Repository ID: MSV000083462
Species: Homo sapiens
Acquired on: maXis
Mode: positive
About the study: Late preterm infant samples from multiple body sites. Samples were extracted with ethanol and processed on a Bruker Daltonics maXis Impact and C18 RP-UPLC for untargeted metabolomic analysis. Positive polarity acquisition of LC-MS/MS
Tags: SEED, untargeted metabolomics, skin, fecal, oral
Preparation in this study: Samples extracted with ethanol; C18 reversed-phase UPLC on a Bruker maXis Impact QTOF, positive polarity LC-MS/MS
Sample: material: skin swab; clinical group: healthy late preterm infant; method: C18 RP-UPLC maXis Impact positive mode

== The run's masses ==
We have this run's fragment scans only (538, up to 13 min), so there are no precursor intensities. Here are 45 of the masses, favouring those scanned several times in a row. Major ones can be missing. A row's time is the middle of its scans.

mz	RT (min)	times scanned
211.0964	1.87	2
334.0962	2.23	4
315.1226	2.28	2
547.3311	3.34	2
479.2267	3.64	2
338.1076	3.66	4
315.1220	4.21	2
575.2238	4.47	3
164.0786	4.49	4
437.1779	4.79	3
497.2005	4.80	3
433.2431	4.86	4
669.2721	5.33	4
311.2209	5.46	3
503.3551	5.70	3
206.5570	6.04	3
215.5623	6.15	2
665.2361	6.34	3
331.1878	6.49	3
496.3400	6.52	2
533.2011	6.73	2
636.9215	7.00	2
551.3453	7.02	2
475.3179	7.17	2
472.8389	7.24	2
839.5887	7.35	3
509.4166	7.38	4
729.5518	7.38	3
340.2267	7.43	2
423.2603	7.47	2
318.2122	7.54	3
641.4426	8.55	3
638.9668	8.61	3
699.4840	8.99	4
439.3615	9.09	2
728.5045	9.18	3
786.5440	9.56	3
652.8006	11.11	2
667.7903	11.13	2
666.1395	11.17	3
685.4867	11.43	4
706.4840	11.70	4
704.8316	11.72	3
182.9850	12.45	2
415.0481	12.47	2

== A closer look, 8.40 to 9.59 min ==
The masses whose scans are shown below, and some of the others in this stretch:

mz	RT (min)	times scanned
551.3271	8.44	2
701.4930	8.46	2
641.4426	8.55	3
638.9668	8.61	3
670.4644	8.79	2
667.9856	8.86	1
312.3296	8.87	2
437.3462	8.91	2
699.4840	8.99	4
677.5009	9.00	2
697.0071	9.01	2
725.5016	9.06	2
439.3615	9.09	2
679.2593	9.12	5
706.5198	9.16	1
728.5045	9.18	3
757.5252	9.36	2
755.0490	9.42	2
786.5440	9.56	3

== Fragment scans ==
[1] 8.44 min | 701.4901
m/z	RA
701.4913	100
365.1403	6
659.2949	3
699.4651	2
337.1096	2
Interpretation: Ion formula probably C36H70NaO11+. A better scan would help confirm this.

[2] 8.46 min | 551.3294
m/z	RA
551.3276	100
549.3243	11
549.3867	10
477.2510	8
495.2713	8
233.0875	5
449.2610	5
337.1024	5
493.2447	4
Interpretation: Ion C33H44FN2O4+, likely [M+H]+ of C33H43FN2O4; structure open. A better scan would help confirm this. Estimated probability 0.71.
Peak assignments: 337.1024 = C19H14FN2O3+ | 477.2510 = C29H34FN2O3+ | 493.2447 = C29H34FN2O4+ | 495.2713 = C29H36FN2O4+ | 551.3276 = C33H44FN2O4+ (precursor)
Possible structures for C33H43FN2O4 [M+H]+ (probability): 0.27 Cc1nc2c(cc(C3CCC(C)(C)CC3)n2C)c(-c2cc(F)c3c(c2C)CCCO3)c1C(OC(C)(C)C)C(=O)O | 0.73 not listed

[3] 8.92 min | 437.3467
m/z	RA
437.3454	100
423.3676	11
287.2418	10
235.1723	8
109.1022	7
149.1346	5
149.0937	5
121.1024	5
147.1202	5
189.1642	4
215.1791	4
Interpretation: Ion formula C30H45O2+; adduct and structure open. Estimated probability 0.98. Class: Prenol lipids. A better scan would help confirm this.
Peak assignments: 109.1022 = C8H13+ | 121.1024 = C9H13+ | 149.1346 = C11H17+ | 189.1642 = C14H21+ | 215.1791 = C16H23+ | 235.1723 = C15H23O2+ | 437.3454 = C30H45O2+ (precursor)
Possible structures for C30H44O2 [M+H]+ (probability): 0.09 CC1CCC2(C)CCC3(C)C(=CC(=O)C4C5(C)C=CC(=O)C(C)(C)C5CCC43C)C2C1C (in silico) | 0.08 CC1(C)CCC2(C)CCC3(C)C(=CC(=O)C4C5(C)C=CC(=O)C(C)(C)C5CCC43C)C2C1 (in silico) | 0.03 CC1(C)CCC2(C)CCC3(C)C(C(=O)C=C4C5(C)C=CC(=O)C(C)(C)C5CCC43C)C2C1 | 0.80 not listed

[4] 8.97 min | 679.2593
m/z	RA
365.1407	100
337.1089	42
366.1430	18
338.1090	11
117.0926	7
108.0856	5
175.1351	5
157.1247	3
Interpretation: Ranked ion formulas (unconfirmed): C33H43O15+, score 0.46.

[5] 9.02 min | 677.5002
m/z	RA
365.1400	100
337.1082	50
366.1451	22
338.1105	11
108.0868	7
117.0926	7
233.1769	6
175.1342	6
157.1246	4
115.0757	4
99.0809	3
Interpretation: Ion formula probably C37H70N2NaO7+. A better scan would help confirm this.

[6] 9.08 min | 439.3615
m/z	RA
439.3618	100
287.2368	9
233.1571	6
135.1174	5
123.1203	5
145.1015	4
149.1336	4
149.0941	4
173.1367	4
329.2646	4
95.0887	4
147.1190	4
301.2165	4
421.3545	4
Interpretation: Ion formula C30H47O2+; adduct and structure open. A better scan would help confirm this.

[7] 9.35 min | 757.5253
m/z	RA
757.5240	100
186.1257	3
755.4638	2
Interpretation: Ion formula probably C42H75N2NaO6P+. Another ion of the same compound would help confirm this. Estimated probability 0.87.
Peak assignments: 186.1257 = C11H17NNa+ | 757.5240 = C42H75N2NaO6P+ (precursor)

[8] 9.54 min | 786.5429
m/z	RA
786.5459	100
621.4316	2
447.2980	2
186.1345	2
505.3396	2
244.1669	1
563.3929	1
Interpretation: Likely the lipid PC O-36:6 (C44H78NO7P, [M+Na]+). Another ion of the same compound would help confirm this. Estimated probability 0.75.
Peak assignments: 244.1669 = C14H23NNaO+ | 786.5459 = C44H78NNaO7P+ (precursor)

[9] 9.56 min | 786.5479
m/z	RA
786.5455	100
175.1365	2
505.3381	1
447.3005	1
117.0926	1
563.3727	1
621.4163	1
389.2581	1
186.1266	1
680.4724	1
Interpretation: A weak lead: PC O-36:6, C44H78NO7P, [M+Na]+. Another ion of the same compound would help confirm this. Estimated probability 0.66.
Peak assignments: 117.0926 = C6H13O2+ | 786.5455 = C44H78NNaO7P+ (precursor)

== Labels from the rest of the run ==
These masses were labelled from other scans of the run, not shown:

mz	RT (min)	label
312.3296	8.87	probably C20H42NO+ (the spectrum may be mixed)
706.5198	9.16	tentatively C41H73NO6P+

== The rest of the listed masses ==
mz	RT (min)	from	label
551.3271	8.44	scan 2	probably C33H43FN2O4 [M+H]+
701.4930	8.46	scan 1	tentatively C36H70NaO11+
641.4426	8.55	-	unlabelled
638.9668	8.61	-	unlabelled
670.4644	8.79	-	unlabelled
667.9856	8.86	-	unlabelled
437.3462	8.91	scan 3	probably C30H45O2+
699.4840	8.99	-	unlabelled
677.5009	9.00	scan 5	tentatively C37H70N2NaO7+
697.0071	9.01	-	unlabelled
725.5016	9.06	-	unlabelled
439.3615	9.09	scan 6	probably C30H47O2+
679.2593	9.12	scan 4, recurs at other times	unlabelled (perhaps background, or a peak's tail)
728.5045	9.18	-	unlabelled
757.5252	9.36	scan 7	tentatively C42H75N2NaO6P+
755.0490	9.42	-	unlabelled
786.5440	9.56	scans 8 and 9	likely PC O-36:6, C44H78NO7P [M+Na]+